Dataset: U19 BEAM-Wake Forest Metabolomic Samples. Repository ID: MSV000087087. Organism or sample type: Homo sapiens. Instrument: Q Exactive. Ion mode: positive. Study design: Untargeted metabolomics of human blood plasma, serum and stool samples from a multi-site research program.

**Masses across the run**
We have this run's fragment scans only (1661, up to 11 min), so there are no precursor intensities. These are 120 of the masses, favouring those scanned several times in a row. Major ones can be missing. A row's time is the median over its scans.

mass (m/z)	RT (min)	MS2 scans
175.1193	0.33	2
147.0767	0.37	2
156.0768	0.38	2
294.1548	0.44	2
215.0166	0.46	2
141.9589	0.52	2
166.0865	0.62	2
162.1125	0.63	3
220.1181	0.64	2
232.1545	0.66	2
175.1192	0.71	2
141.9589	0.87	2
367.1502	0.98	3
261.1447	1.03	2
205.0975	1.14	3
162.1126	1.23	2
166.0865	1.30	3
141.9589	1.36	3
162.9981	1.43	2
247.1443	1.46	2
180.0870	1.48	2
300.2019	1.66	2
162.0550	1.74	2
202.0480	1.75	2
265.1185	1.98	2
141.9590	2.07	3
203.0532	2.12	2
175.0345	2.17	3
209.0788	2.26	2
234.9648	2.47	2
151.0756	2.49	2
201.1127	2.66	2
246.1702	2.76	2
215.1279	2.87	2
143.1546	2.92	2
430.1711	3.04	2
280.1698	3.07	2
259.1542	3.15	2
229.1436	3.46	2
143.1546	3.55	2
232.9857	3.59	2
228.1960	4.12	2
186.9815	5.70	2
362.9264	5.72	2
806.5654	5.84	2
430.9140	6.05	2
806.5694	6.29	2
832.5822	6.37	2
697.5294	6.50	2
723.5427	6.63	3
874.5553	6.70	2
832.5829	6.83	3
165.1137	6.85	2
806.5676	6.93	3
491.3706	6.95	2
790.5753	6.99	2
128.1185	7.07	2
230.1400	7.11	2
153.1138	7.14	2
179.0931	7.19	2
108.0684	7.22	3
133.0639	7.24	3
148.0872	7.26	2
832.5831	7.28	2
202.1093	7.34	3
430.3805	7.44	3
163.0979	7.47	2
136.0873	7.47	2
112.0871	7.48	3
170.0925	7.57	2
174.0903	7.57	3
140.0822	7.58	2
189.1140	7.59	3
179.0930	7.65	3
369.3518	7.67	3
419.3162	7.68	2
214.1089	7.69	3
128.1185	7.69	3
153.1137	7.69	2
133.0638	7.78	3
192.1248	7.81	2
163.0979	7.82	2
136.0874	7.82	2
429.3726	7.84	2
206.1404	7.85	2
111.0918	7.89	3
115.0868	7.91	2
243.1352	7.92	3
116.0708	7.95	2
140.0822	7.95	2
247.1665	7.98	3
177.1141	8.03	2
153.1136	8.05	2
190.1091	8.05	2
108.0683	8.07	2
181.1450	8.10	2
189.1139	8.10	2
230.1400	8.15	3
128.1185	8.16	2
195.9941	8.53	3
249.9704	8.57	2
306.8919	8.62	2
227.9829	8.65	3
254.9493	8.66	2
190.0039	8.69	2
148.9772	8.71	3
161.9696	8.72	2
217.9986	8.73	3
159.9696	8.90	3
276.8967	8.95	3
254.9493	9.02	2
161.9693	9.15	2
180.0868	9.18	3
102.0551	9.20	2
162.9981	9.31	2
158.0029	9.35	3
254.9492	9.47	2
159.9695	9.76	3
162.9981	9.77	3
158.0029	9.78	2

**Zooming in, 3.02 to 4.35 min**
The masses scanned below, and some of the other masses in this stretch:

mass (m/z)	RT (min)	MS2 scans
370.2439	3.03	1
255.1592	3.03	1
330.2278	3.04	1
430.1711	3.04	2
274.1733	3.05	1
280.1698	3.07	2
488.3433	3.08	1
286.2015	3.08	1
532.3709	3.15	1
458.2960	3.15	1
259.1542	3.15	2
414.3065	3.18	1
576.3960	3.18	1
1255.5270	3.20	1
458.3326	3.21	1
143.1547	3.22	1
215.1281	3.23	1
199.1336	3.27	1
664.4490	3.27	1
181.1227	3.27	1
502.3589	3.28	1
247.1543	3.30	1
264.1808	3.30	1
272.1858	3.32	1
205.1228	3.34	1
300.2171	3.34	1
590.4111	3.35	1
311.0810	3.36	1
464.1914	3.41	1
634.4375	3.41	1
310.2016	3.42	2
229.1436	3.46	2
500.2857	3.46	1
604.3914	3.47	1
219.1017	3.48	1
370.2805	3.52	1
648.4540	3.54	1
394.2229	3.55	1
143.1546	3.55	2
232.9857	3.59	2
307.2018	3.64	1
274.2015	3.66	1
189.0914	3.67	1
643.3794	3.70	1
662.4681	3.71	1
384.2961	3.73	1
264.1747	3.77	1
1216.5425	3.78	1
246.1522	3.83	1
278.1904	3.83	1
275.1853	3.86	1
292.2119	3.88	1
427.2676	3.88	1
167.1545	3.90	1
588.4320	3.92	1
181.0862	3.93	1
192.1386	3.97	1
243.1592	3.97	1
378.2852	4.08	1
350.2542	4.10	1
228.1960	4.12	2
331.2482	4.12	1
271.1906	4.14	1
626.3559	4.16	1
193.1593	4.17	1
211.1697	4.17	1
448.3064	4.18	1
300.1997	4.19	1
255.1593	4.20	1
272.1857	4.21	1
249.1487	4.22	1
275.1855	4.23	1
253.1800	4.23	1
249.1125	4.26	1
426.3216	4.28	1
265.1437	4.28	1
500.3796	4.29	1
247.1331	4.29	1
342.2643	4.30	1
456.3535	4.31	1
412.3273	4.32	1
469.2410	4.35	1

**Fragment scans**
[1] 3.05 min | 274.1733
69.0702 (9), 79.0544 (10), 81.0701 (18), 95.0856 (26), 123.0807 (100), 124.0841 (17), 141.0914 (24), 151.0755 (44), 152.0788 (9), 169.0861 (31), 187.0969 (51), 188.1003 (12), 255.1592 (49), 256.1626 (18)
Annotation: Ion formula probably C14H25O5+. What was isolated is the M+1 isotope of that ion. (p = 0.76)

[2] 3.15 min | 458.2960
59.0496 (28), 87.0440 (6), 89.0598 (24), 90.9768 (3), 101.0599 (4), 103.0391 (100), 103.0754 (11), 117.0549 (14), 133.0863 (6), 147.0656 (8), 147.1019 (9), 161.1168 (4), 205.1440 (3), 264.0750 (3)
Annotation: Ion C20H44NO10+, likely [M+NH4]+ of C20H40O10; structure open. (p = 0.98).
Chance of each structure for C20H40O10 [M+NH4]+: COC(=O)COCCOCCOCCOCCOCCOCCOCCOC(C)C (18%) | CC(C)(C)OC(=O)COCCOCCOCCOCCOCCOCCOCCO (3%) | COCCOCCOCCOCCOCCOCCOCCOCC(=O)OC(C)C (in silico) (3%) | something else (76%)
Peaks: 59.0496 C3H7O+ | 87.0440 C4H7O2+ | 89.0598 C4H9O2+ | 103.0391 C4H7O3+ | 103.0754 C5H11O2+ | 117.0549 C5H9O3+ | 133.0863 C6H13O3+ | 147.0656 C6H11O4+ | 147.1019 C7H15O3+

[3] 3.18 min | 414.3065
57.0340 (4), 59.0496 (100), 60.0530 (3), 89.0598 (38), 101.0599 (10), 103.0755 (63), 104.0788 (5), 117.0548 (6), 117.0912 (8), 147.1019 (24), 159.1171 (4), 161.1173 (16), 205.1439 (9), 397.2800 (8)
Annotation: Ion C19H44NO8+, likely [M+NH4]+ of C19H40O8; structure open. (p = 0.96). Likely class: Organooxygen compounds.
Chance of each structure for C19H40O8 [M+NH4]+: CC(CO)OCC(C)OCC(C)OCC(C)OCC(C)OCCOCCO (in silico) (8%) | CC(O)COC(C)COC(C)COC(C)COC(C)COCCOCCO (in silico) (3%) | something else (89%)
Peaks: 59.0496 C3H7O+ | 89.0598 C4H9O2+ | 101.0599 C5H9O2+ | 103.0755 C5H11O2+ | 117.0548 C5H9O3+ | 117.0912 C6H13O2+ | 147.1019 C7H15O3+ | 159.1171 C12H15+ | 161.1173 C8H17O3+ | 205.1439 C10H21O4+ | 397.2800 C19H41O8+ (NH3 lost)

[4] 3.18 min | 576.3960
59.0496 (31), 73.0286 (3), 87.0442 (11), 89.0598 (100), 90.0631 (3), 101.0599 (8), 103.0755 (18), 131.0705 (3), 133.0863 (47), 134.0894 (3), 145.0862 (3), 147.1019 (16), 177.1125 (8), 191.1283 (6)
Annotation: Ion C26H58NO12+, likely [M+NH4]+ of C26H54O12; structure open. (p = 0.98). Likely class: Organooxygen compounds.
Chance of each structure for C26H54O12 [M+NH4]+: COCCOCCOCCOCCOCCOCCOCCOCCOCCOCCOCCOC(C)C (21%) | CCCOCCOCCOCCOCCOCCOCCOCCOCCOCCOCCOCCOC (9%) | CCCOCCOCCOCCOCC(COCCOCCOCCOC)OCCOCCOCCOC (4%) | something else (66%)
Peaks: 59.0496 C3H7O+ | 87.0442 C4H7O2+ | 89.0598 C4H9O2+ | 101.0599 C5H9O2+ | 103.0755 C5H11O2+ | 133.0863 C6H13O3+ | 147.1019 C7H15O3+ | 177.1125 C8H17O4+ | 191.1283 C9H19O4+

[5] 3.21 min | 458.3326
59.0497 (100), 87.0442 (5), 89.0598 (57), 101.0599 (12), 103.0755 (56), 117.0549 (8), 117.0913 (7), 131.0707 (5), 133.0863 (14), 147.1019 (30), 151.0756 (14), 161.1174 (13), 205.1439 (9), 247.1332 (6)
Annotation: Ion C21H48NO9+, likely [M+NH4]+ of C21H44O9; structure open. (p = 0.95).
Chance of each structure for C21H44O9 [M+NH4]+: CCCCOCCOCCOCCOCCOCCOCCOCCOCCOC (17%) | something else (83%)
Peaks: 59.0497 C3H7O+ | 87.0442 C4H7O2+ | 89.0598 C4H9O2+ | 101.0599 C5H9O2+ | 103.0755 C5H11O2+ | 117.0549 C5H9O3+ | 117.0913 C6H13O2+ | 131.0707 C6H11O3+ | 133.0863 C6H13O3+ | 147.1019 C7H15O3+ | 151.0756 C9H11O2+ | 161.1174 C8H17O3+ | 205.1439 C10H21O4+ | 247.1332 C15H19O3+

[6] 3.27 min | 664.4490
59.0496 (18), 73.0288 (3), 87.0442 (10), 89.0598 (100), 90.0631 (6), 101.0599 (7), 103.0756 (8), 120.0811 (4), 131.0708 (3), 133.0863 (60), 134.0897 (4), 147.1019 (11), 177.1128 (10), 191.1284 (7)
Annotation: Ion C30H66NO14+, likely [M+NH4]+ of C30H62O14; structure open. (p = 0.97).
Peaks: 59.0496 C3H7O+ | 87.0442 C4H7O2+ | 89.0598 C4H9O2+ | 101.0599 C5H9O2+ | 103.0756 C5H11O2+ | 133.0863 C6H13O3+ | 147.1019 C7H15O3+ | 177.1128 C8H17O4+ | 191.1284 C9H19O4+

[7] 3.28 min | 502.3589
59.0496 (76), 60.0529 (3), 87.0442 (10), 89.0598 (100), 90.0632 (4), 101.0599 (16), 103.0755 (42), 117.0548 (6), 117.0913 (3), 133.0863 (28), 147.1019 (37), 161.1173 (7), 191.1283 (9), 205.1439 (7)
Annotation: Ion C23H52NO10+, likely [M+NH4]+ of C23H48O10; structure open. (p = 0.97). Likely class: Organooxygen compounds.
Chance of each structure for C23H48O10 [M+NH4]+: CCCCOCCOCCOCCOCCOCCOCCOCCOCCOCCOC (20%) | something else (80%)
Peaks: 59.0496 C3H7O+ | 87.0442 C4H7O2+ | 89.0598 C4H9O2+ | 101.0599 C5H9O2+ | 103.0755 C5H11O2+ | 117.0548 C5H9O3+ | 133.0863 C6H13O3+ | 147.1019 C7H15O3+ | 161.1173 C8H17O3+ | 191.1283 C9H19O4+ | 205.1439 C10H21O4+

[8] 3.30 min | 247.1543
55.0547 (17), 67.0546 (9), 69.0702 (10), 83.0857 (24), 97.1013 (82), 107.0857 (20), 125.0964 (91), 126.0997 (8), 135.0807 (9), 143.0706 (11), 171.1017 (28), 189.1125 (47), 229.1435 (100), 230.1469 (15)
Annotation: Ion C12H23O5+, likely [M+H]+ of C12H22O5; structure open. (p = 0.99). Likely class: Hydroxy acids and derivatives.
Chance of each structure for C12H22O5 [M+H]+: 9-(3-hydroxypropoxy)-9-oxononanoic acid, O=C(O)CCCCCCCC(=O)OCCCO (49%) | 9-(2-hydroxypropoxy)-9-oxononanoic acid, CC(O)COC(=O)CCCCCCCC(=O)O (15%) | 9-(1-hydroxypropan-2-yloxy)-9-oxononanoic acid, CC(CO)OC(=O)CCCCCCCC(=O)O (4%) | something else (32%)
Peaks: 55.0547 C4H7+ (C8H16O5 lost) | 67.0546 C5H7+ (C7H16O5 lost) | 69.0702 C5H9+ (C7H14O5 lost) | 83.0857 C6H11+ (C6H12O5 lost) | 97.1013 C7H13+ (C5H10O5 lost) | 107.0857 C8H11+ | 125.0964 C8H13O+ (C4H10O4 lost) | 135.0807 C9H11O+ | 143.0706 C7H11O3+ (C5H12O2 lost) | 171.1017 C9H15O3+ (C3H8O2 lost) | 189.1125 C9H17O4+ (C3H6O lost) | 229.1435 C12H21O4+ (H2O lost)

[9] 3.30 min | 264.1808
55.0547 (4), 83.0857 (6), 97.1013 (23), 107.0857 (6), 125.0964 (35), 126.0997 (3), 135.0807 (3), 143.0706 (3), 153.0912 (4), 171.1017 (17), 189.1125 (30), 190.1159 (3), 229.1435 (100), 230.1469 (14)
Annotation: Elutes with scan 8, and the two masses fit one molecule, C12H22O5, as [M+H]+ there and [M+NH4]+ here. [M+NH4]+ of C12H22O5; a weak lead is 9-(3-hydroxypropoxy)-9-oxononanoic acid, O=C(O)CCCCCCCC(=O)OCCCO or something close to it. (p = 0.52).
Chance of each structure for C12H22O5 [M+NH4]+: 9-(3-hydroxypropoxy)-9-oxononanoic acid, O=C(O)CCCCCCCC(=O)OCCCO (31%) | 9-(2-hydroxypropoxy)-9-oxononanoic acid, CC(O)COC(=O)CCCCCCCC(=O)O (19%) | something else (50%)
Peaks: 83.0857 C6H11+ (C6H15NO5 lost) | 97.1013 C7H13+ (C5H13NO5 lost) | 107.0857 C8H11+ | 125.0964 C8H13O+ | 171.1017 C9H15O3+ | 189.1125 C9H17O4+ (C3H9NO lost) | 229.1435 C12H21O4+ (H2O + NH3 lost)

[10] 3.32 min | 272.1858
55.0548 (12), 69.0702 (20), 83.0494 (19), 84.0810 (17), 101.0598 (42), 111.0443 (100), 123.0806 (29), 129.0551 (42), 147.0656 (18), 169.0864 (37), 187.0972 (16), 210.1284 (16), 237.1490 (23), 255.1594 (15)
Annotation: Composition C14H26NO4+; not identified further. (p = 0.98). Likely class: Fatty Acyls.
Peaks: 55.0548 C4H7+ | 69.0702 C5H9+ | 83.0494 C5H7O+ (C9H19NO3 lost) | 101.0598 C5H9O2+ (C9H17NO2 lost) | 111.0443 C6H7O2+ (C8H19NO2 lost) | 123.0806 C8H11O+ (C6H15NO3 lost) | 129.0551 C6H9O3+ (C8H17NO lost) | 147.0656 C6H11O4+ (C8H15N lost) | 169.0864 C9H13O3+ (C5H13NO lost) | 187.0972 C9H15O4+ (C5H11N lost) | 237.1490 C14H21O3+ (H2O + NH3 lost) | 255.1594 C14H23O4+ (NH3 lost)

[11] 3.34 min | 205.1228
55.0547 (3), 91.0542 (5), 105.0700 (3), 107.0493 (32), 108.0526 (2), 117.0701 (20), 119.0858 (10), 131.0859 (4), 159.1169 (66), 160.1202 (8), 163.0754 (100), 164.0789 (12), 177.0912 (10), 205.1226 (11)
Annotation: C13H18O3, seen as [M+H-H2O]+; assigned to 2-Hydroxyibuprofen, CC(C(=O)O)c1ccc(CC(C)(C)O)cc1. (p = 0.93). Likely class: Phenylpropanoic acids.
Chance of each structure for C13H18O3 [M+H-H2O]+: 2-Hydroxyibuprofen, CC(C(=O)O)c1ccc(CC(C)(C)O)cc1 (93%) | 1-Hydroxyibuprofen, CC(C(=O)O)c1ccc(C(O)C(C)C)cc1 (3%) | something else (4%)
Peaks: 91.0542 C7H7+ benzyl/tropylium | 107.0493 C7H7O+ (C6H10O lost) | 117.0701 C9H9+ (C4H8O2 lost) | 119.0858 C9H11+ (C4H6O2 lost) | 159.1169 C12H15+ (CH2O2 lost) | 163.0754 C10H11O2+ (C3H6 lost) | 177.0912 C11H13O2+ (C2H4 lost) | 205.1226 C13H17O2+ (precursor)

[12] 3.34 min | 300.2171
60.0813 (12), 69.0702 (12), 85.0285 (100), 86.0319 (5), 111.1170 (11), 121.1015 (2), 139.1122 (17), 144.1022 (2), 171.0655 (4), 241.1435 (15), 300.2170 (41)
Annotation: Fragments are those of a acylcarnitine. Mass fits CAR 9:1, C16H29NO4, as [M+H]+.
Peaks: 60.0813 C3H10N+ | 69.0702 C5H9+ | 85.0285 C4H5O2+ | 111.1170 C8H15+ (C8H15NO4 lost) | 139.1122 C9H15O+ (C7H15NO3 lost) | 171.0655 C8H11O4+ (C8H19N lost) | 241.1435 C13H21O4+ (C3H9N lost) | 300.2170 C16H30NO4+ (precursor)

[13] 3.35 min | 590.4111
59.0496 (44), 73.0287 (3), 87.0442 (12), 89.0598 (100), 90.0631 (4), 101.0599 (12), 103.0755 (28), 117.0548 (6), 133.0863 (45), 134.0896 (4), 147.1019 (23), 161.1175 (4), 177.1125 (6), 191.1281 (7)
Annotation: Ion C27H60NO12+, likely [M+NH4]+ of C27H56O12; structure open. (p = 0.94). Likely class: Organooxygen compounds.
Peaks: 59.0496 C3H7O+ | 87.0442 C4H7O2+ | 89.0598 C4H9O2+ | 101.0599 C5H9O2+ | 103.0755 C5H11O2+ | 117.0548 C5H9O3+ | 133.0863 C6H13O3+ | 147.1019 C7H15O3+ | 177.1125 C8H17O4+ | 191.1281 C9H19O4+

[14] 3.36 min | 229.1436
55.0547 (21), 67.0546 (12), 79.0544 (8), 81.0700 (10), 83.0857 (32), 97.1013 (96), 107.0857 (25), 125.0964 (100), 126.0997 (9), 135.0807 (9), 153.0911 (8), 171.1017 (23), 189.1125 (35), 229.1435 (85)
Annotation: Composition C12H21O4+; not identified further. (p = 0.99).
Peaks: 55.0547 C4H7+ (C8H14O4 lost) | 67.0546 C5H7+ (C7H14O4 lost) | 79.0544 C6H7+ (C6H14O4 lost) | 81.0700 C6H9+ (C6H12O4 lost) | 83.0857 C6H11+ (C6H10O4 lost) | 97.1013 C7H13+ (C5H8O4 lost) | 107.0857 C8H11+ (C4H10O4 lost) | 125.0964 C8H13O+ (C4H8O3 lost) | 135.0807 C9H11O+ | 153.0911 C9H13O2+ (C3H8O2 lost) | 171.1017 C9H15O3+ (C3H6O lost) | 189.1125 C9H17O4+ (C3H4 lost) | 229.1435 C12H21O4+ (precursor)

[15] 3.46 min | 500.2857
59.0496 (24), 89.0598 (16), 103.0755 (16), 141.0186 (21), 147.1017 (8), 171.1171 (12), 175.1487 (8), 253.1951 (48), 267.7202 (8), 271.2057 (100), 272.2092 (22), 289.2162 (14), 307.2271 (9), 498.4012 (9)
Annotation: Ion C25H42NO9+, likely [M+NH4]+ of C25H38O9; structure open. (p = 0.75).
Chance of each structure for C25H38O9 [M+NH4]+: 11-beta-hydroxyandrosterone-3-glucuronide, CC12CC(O)C3C(CCC4CC(OC5OC(C(=O)O)C(O)C(O)C5O)CCC43C)C1CCC2=O (22%) | CC12CCC3C(CCC4CC(OC5OC(C(=O)O)C(O)C(O)C5O)CC(O)C43C)C1CCC2=O (6%) | something else (72%)
Peaks: 59.0496 C3H7O+ | 89.0598 C4H9O2+ | 103.0755 C5H11O2+ | 141.0186 C6H5O4+ | 147.1017 C7H15O3+ | 171.1171 C13H15+ | 175.1487 C13H19+ | 253.1951 C19H25+ | 271.2057 C19H27O+ | 289.2162 C19H29O2+ | 307.2271 C19H31O3+ (C6H11NO6 lost)

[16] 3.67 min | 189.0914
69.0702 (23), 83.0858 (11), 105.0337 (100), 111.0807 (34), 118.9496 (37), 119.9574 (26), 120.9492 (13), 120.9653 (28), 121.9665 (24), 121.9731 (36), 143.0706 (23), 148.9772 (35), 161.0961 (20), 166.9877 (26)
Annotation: Ion formula probably C12H13O2+. May be an in-source fragment. Some main peaks are unassigned, so the spectrum may be mixed.

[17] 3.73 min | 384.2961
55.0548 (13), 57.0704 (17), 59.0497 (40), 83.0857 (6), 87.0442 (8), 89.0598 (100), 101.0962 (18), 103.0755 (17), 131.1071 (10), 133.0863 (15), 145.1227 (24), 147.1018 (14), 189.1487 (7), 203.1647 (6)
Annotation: Ion C18H42NO7+, likely [M+NH4]+ of C18H38O7; structure open. (p = 0.89). Likely class: Organooxygen compounds.
Chance of each structure for C18H38O7 [M+NH4]+: CCCCOCCCOCCOCCOCCOCCOCCOC (in silico) (7%) | CCCCCOCCOCCOCCOCCOCCOCCOC (6%) | something else (87%)
Peaks: 55.0548 C4H7+ | 57.0704 C4H9+ | 59.0497 C3H7O+ | 83.0857 C6H11+ | 87.0442 C4H7O2+ | 89.0598 C4H9O2+ | 101.0962 C6H13O+ | 103.0755 C5H11O2+ | 131.1071 C7H15O2+ | 133.0863 C6H13O3+ | 145.1227 C8H17O2+ | 147.1018 C7H15O3+ | 189.1487 C10H21O3+ | 203.1647 C11H23O3+

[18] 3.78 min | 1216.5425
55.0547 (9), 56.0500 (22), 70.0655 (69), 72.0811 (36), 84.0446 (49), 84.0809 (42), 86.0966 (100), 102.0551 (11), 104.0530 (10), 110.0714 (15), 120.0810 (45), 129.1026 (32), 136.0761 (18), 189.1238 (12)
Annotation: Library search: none. No confident formula. By mass alone: 136.0761 C8H10NO+, 129.1026 C6H13N2O+, 120.0810 C8H10N+, 110.0714 C5H8N3+, 102.0551 C4H8NO2+, 86.0966 C5H12N+, 84.0809 C5H10N+, 84.0446 C4H6NO+, 72.0811 C4H10N+, 70.0655 C4H8N+, 56.0500 C3H6N+, 55.0547 C4H7+.

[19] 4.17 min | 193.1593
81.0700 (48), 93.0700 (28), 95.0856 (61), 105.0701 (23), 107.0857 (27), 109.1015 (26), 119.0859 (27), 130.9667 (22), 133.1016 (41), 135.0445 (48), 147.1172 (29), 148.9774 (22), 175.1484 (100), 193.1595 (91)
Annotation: Composition C13H21O+; not identified further. (p = 0.98).
Chance of each structure for C13H20O [M+H]+: trideca-4,7,10-trienal, CCC=CCC=CCC=CCCC=O (10%) | something else (90%)
Peaks: 81.0700 C6H9+ (C7H12O lost) | 93.0700 C7H9+ (C6H12O lost) | 95.0856 C7H11+ (C6H10O lost) | 105.0701 C8H9+ (C5H12O lost) | 107.0857 C8H11+ (C5H10O lost) | 109.1015 C8H13+ (C5H8O lost) | 119.0859 C9H11+ (C4H10O lost) | 133.1016 C10H13+ (C3H8O lost) | 147.1172 C11H15+ (C2H6O lost) | 175.1484 C13H19+ (H2O lost) | 193.1595 C13H21O+ (precursor)

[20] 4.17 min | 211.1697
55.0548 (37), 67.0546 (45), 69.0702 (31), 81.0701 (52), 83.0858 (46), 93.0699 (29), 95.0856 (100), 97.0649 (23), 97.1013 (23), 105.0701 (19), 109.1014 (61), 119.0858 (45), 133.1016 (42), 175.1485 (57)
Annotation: Probably FA 13:1;O, C13H24O3, as [M+H-H2O]+. (p = 0.74).
Peaks: 55.0548 C4H7+ (C9H16O2 lost) | 67.0546 C5H7+ (C8H16O2 lost) | 69.0702 C5H9+ (C8H14O2 lost) | 81.0701 C6H9+ (C7H14O2 lost) | 83.0858 C6H11+ (C7H12O2 lost) | 93.0699 C7H9+ (C6H14O2 lost) | 95.0856 C7H11+ (C6H12O2 lost) | 97.0649 C6H9O+ (C7H14O lost) | 97.1013 C7H13+ (C6H10O2 lost) | 105.0701 C8H9+ | 109.1014 C8H13+ (C5H10O2 lost) | 133.1016 C10H13+ | 175.1485 C13H19+ (2 H2O lost)

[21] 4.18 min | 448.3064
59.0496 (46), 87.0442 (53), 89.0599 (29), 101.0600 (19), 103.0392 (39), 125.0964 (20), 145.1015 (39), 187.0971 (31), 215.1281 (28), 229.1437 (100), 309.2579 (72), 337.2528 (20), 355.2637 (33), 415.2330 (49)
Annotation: Ion C26H42NO5+, likely [M+H]+ of C26H41NO5; structure open. (p = 0.93). Likely class: Steroids and steroid derivatives.
Chance of each structure for C26H41NO5 [M+H]+: CC(CCC(=O)NCC(=O)O)C1CCC2C3CCC4CC(O)CCC4(C)C3CC(=O)C12C (in silico) (17%) | something else (83%)
Peaks: 59.0496 C3H7O+ | 87.0442 C4H7O2+ | 101.0600 C5H9O2+ | 103.0392 C4H7O3+ | 125.0964 C8H13O+ | 145.1015 C11H13+ | 187.0971 C9H15O4+ | 215.1281 C11H19O4+ | 229.1437 C12H21O4+ | 309.2579 C23H33+ (C3H9NO5 lost) | 337.2528 C24H33O+ | 355.2637 C24H35O2+ (C2H7NO3 lost)

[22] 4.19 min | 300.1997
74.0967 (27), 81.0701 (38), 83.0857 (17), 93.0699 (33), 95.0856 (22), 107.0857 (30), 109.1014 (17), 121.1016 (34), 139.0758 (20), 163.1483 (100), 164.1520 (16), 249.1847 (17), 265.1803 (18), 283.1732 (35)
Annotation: Composition C16H30NO2S+; not identified further. (p = 0.93).
Peaks: 74.0967 C4H12N+ | 81.0701 C6H9+ | 83.0857 C6H11+ | 93.0699 C7H9+ | 95.0856 C7H11+ | 107.0857 C8H11+ (C8H19NO2S lost) | 109.1014 C8H13+ (C8H17NO2S lost) | 121.1016 C9H13+ (C7H17NO2S lost) | 139.0758 C8H11O2+ (C8H19NS lost) | 163.1483 C12H19+ (C4H11NO2S lost) | 249.1847 C16H25O2+ | 283.1732 C16H27O2S+ (NH3 lost)

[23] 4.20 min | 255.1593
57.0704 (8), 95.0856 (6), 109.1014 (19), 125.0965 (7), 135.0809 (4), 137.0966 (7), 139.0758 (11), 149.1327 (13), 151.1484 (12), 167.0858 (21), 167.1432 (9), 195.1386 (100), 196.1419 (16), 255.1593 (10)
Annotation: Composition C14H23O4+; not identified further. (p = 0.97).
Peaks: 57.0704 C4H9+ (C10H14O4 lost) | 95.0856 C7H11+ (C7H12O4 lost) | 109.1014 C8H13+ (C6H10O4 lost) | 125.0965 C8H13O+ (C6H10O3 lost) | 135.0809 C9H11O+ (C5H12O3 lost) | 137.0966 C9H13O+ (C5H10O3 lost) | 139.0758 C8H11O2+ (C6H12O2 lost) | 149.1327 C11H17+ (C3H6O4 lost) | 151.1484 C11H19+ (C3H4O4 lost) | 167.0858 C13H11+ | 167.1432 C11H19O+ (C3H4O3 lost) | 195.1386 C12H19O2+ (C2H4O2 lost) | 255.1593 C14H23O4+ (precursor)

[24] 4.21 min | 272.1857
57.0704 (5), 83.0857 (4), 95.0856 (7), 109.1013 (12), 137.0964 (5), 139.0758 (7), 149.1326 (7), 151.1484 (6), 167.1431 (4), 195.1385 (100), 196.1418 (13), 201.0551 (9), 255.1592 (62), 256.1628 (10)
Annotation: Composition C14H26NO4+; not identified further. (p = 1.00).
Peaks: 57.0704 C4H9+ | 83.0857 C6H11+ (C8H15NO4 lost) | 95.0856 C7H11+ (C7H15NO4 lost) | 109.1013 C8H13+ (C6H13NO4 lost) | 137.0964 C9H13O+ (C5H13NO3 lost) | 139.0758 C8H11O2+ (C6H15NO2 lost) | 149.1326 C11H17+ (C3H9NO4 lost) | 151.1484 C11H19+ (C3H7NO4 lost) | 167.1431 C11H19O+ (C3H7NO3 lost) | 195.1385 C12H19O2+ (C2H7NO2 lost) | 255.1592 C14H23O4+ (NH3 lost)

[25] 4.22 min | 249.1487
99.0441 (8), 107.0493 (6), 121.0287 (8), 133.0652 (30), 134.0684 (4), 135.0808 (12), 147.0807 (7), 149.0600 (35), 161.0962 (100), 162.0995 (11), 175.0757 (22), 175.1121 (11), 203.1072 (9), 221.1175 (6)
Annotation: Composition C15H21O3+; not identified further. (p = 0.99).
Peaks: 99.0441 C5H7O2+ (C10H14O lost) | 107.0493 C7H7O+ (C8H14O2 lost) | 121.0287 C7H5O2+ (C8H16O lost) | 133.0652 C9H9O+ (C6H12O2 lost) | 135.0808 C9H11O+ (C6H10O2 lost) | 147.0807 C10H11O+ (C5H10O2 lost) | 149.0600 C9H9O2+ (C6H12O lost) | 161.0962 C11H13O+ (C4H8O2 lost) | 175.0757 C11H11O2+ (C4H10O lost) | 175.1121 C12H15O+ (C3H6O2 lost) | 203.1072 C13H15O2+ (C2H6O lost) | 221.1175 C13H17O3+ (C2H4 lost)

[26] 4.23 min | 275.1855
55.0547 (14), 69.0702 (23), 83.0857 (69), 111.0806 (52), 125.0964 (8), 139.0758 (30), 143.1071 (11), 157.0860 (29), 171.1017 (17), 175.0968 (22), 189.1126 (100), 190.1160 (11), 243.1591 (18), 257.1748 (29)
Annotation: Ion C14H27O5+, likely [M+H]+ of C14H26O5; structure open. (p = 0.99).
Chance of each structure for C14H26O5 [M+H]+: neopentyl glycol azelate, CC(C)(CO)COC(=O)CCCCCCCC(=O)O (8%) | COC(=O)CCCCCCC(=O)OCC(C)(C)CO (in silico) (5%) | something else (87%)
Peaks: 55.0547 C4H7+ | 69.0702 C5H9+ | 83.0857 C6H11+ (C8H16O5 lost) | 111.0806 C7H11O+ (C7H16O4 lost) | 125.0964 C8H13O+ (C6H14O4 lost) | 139.0758 C8H11O2+ | 143.1071 C8H15O2+ (C6H12O3 lost) | 157.0860 C8H13O3+ (C6H14O2 lost) | 171.1017 C9H15O3+ (C5H12O2 lost) | 175.0968 C8H15O4+ (C6H12O lost) | 189.1126 C9H17O4+ (C5H10O lost) | 243.1591 C13H23O4+ (CH4O lost) | 257.1748 C14H25O4+ (H2O lost)

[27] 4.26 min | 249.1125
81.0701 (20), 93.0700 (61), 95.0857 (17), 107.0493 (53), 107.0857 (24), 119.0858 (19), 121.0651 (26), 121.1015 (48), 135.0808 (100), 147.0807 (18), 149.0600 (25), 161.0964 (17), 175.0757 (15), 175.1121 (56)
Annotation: Composition C14H17O4+; not identified further. (p = 0.98).
Peaks: 81.0701 C6H9+ (C8H8O4 lost) | 93.0700 C7H9+ (C7H8O4 lost) | 95.0857 C7H11+ (C7H6O4 lost) | 107.0493 C7H7O+ (C7H10O3 lost) | 107.0857 C8H11+ (C6H6O4 lost) | 119.0858 C9H11+ (C5H6O4 lost) | 121.0651 C8H9O+ (C6H8O3 lost) | 121.1015 C9H13+ (C5H4O4 lost) | 135.0808 C9H11O+ (C5H6O3 lost) | 147.0807 C10H11O+ (C4H6O3 lost) | 149.0600 C9H9O2+ (C5H8O2 lost) | 161.0964 C11H13O+ (C3H4O3 lost) | 175.0757 C11H11O2+ (C3H6O2 lost) | 175.1121 C12H15O+ (C2H2O3 lost)

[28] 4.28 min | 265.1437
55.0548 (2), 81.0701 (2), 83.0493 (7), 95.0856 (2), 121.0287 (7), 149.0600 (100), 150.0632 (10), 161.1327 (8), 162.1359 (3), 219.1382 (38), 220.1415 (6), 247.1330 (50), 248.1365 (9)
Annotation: Composition C15H21O4+; not identified further. (p = 1.00). Likely class: Organooxygen compounds.
Peaks: 83.0493 C5H7O+ (C10H14O3 lost) | 121.0287 C7H5O2+ (C8H16O2 lost) | 149.0600 C9H9O2+ (C6H12O2 lost) | 161.1327 C12H17+ (C3H4O4 lost) | 219.1382 C14H19O2+ (CH2O2 lost) | 247.1330 C15H19O3+ (H2O lost)

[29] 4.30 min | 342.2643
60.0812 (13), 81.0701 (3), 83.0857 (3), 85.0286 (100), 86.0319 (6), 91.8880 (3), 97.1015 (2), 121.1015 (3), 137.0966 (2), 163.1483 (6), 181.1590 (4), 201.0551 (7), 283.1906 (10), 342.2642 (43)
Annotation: acylcarnitine; CAR 12:1; C19H35NO4; [M+H]+. Double-bond position and branching are not determined.
Peaks: 60.0812 C3H10N+ | 85.0286 C4H5O2+ | 163.1483 C12H19+ (C7H17NO4 lost) | 283.1906 C16H27O4+ (C3H9N lost) | 342.2642 C19H36NO4+ (precursor)

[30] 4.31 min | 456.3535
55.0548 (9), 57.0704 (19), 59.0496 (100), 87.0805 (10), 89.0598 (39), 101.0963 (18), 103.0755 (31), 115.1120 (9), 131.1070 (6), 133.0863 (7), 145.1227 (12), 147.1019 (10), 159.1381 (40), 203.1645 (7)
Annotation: Ion C22H50NO8+, likely [M+NH4]+ of C22H46O8; structure open. (p = 0.97).
Peaks: 55.0548 C4H7+ | 57.0704 C4H9+ | 59.0496 C3H7O+ | 87.0805 C5H11O+ | 89.0598 C4H9O2+ | 101.0963 C6H13O+ | 103.0755 C5H11O2+ | 115.1120 C7H15O+ | 131.1070 C7H15O2+ | 133.0863 C6H13O3+ | 145.1227 C8H17O2+ | 147.1019 C7H15O3+ | 159.1381 C9H19O2+ | 203.1645 C11H23O3+

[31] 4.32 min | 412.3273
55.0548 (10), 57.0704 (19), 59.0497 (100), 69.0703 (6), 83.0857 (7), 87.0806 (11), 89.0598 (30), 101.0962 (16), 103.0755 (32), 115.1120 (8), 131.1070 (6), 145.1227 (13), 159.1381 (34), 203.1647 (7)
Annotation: Ion C20H46NO7+, likely [M+NH4]+ of C20H42O7; structure open. (p = 0.97). Likely class: Organooxygen compounds.
Peaks: 55.0548 C4H7+ | 57.0704 C4H9+ | 59.0497 C3H7O+ | 69.0703 C5H9+ | 83.0857 C6H11+ | 87.0806 C5H11O+ | 89.0598 C4H9O2+ | 101.0962 C6H13O+ | 103.0755 C5H11O2+ | 115.1120 C7H15O+ | 131.1070 C7H15O2+ | 145.1227 C8H17O2+ | 159.1381 C9H19O2+ | 203.1647 C11H23O3+

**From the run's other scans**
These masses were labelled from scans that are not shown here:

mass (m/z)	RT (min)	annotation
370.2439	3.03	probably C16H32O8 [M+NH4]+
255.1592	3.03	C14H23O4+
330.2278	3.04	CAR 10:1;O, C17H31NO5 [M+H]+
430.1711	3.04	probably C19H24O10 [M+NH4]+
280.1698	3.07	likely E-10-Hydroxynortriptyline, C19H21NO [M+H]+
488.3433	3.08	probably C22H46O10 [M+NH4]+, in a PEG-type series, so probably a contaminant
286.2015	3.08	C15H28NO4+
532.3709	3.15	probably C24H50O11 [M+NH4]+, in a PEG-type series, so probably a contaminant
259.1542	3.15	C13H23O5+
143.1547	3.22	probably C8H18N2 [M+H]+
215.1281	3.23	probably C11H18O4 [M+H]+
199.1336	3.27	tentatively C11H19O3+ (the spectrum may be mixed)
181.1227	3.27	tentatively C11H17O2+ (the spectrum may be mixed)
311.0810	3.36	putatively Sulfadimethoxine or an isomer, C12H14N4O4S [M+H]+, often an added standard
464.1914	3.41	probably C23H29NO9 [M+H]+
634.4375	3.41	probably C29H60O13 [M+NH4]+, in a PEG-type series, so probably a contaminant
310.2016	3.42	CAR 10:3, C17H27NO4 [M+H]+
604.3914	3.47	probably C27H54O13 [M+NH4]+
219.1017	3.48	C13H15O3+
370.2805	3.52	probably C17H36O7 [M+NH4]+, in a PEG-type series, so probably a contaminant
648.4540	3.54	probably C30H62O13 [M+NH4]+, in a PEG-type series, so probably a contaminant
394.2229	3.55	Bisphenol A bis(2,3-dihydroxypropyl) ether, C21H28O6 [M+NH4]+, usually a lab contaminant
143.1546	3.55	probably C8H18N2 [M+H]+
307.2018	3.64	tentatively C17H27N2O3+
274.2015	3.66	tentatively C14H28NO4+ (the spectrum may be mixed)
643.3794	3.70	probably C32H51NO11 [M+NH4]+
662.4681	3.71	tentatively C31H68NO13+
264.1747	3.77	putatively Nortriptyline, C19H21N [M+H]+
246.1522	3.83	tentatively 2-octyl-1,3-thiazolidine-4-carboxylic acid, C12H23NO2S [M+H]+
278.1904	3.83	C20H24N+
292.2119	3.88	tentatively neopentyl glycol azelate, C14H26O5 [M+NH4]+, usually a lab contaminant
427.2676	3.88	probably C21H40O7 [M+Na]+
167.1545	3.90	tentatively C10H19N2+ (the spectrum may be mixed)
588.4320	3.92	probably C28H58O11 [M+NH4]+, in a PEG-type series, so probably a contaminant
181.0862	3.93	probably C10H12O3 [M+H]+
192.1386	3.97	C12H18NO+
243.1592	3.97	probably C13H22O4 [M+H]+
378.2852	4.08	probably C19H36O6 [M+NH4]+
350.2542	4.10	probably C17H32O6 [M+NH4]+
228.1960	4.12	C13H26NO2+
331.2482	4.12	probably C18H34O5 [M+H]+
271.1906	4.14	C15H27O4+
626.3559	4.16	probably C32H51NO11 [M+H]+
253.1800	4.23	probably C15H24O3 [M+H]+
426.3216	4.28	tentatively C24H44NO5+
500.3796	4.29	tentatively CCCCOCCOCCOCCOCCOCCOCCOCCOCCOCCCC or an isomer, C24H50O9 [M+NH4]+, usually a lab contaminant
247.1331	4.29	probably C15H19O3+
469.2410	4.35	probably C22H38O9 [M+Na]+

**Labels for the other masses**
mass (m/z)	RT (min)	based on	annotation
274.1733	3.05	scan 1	perhaps an isotope peak of C14H25O5+
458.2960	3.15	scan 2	probably C20H40O10 [M+NH4]+
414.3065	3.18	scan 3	probably C19H40O8 [M+NH4]+, in a PEG-type series, so probably a contaminant
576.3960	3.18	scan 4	probably C26H54O12 [M+NH4]+, in a PEG-type series, so probably a contaminant
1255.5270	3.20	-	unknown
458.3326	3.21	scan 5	probably C21H44O9 [M+NH4]+, in a PEG-type series, so probably a contaminant
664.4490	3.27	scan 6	probably C30H62O14 [M+NH4]+, in a PEG-type series, so probably a contaminant
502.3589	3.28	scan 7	probably C23H48O10 [M+NH4]+, in a PEG-type series, so probably a contaminant
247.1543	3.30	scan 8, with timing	probably [M+H]+ of the molecule that gives 264.1808 (tentatively 9-(3-hydroxypropoxy)-9-oxononanoic acid or an isomer), usually a lab contaminant
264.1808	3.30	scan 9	tentatively 9-(3-hydroxypropoxy)-9-oxononanoic acid or an isomer, C12H22O5 [M+NH4]+, usually a lab contaminant
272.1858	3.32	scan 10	C14H26NO4+
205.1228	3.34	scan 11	2-Hydroxyibuprofen, C13H18O3 [M+H-H2O]+
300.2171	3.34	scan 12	CAR 9:1, C16H29NO4 [M+H]+
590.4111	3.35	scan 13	probably C27H56O12 [M+NH4]+, in a PEG-type series, so probably a contaminant
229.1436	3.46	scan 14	C12H21O4+
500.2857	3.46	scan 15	probably C25H38O9 [M+NH4]+
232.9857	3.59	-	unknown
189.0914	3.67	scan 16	tentatively C12H13O2+ (the spectrum may be mixed)
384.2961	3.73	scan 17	probably C18H38O7 [M+NH4]+
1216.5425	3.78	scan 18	unknown
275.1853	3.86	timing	probably [M+H]+ of the molecule that gives 292.2119 (tentatively neopentyl glycol azelate), usually a lab contaminant
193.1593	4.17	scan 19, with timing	probably [M+H-2H2O]+ of the molecule that gives 211.1697 (likely FA 13:1;O)
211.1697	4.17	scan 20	likely FA 13:1;O, C13H24O3 [M+H-H2O]+
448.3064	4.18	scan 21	probably C26H41NO5 [M+H]+
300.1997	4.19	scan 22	C16H30NO2S+
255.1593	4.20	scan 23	C14H23O4+
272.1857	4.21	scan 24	C14H26NO4+
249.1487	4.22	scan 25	C15H21O3+
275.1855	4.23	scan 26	probably C14H26O5 [M+H]+
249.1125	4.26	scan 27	C14H17O4+
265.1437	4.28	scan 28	C15H21O4+
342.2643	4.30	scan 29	CAR 12:1, C19H35NO4 [M+H]+
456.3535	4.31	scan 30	probably C22H46O8 [M+NH4]+, in a PEG-type series, so probably a contaminant
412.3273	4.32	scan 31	probably C20H42O7 [M+NH4]+, in a PEG-type series, so probably a contaminant

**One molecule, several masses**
- At 3.30 min, 2 masses probably come from one molecule, tentatively 9-(3-hydroxypropoxy)-9-oxononanoic acid or an isomer (C12H22O5), usually a lab contaminant: 264.1808 [M+NH4]+ and 247.1543 [M+H]+.
- At 3.88 min, 2 masses probably come from one molecule, tentatively neopentyl glycol azelate (C14H26O5), usually a lab contaminant: 292.2119 [M+NH4]+ and 275.1853 [M+H]+.
- At 4.17 min, 2 masses probably come from one molecule, likely FA 13:1;O (C13H24O3): 211.1697 [M+H-H2O]+ and 193.1593 [M+H-2H2O]+.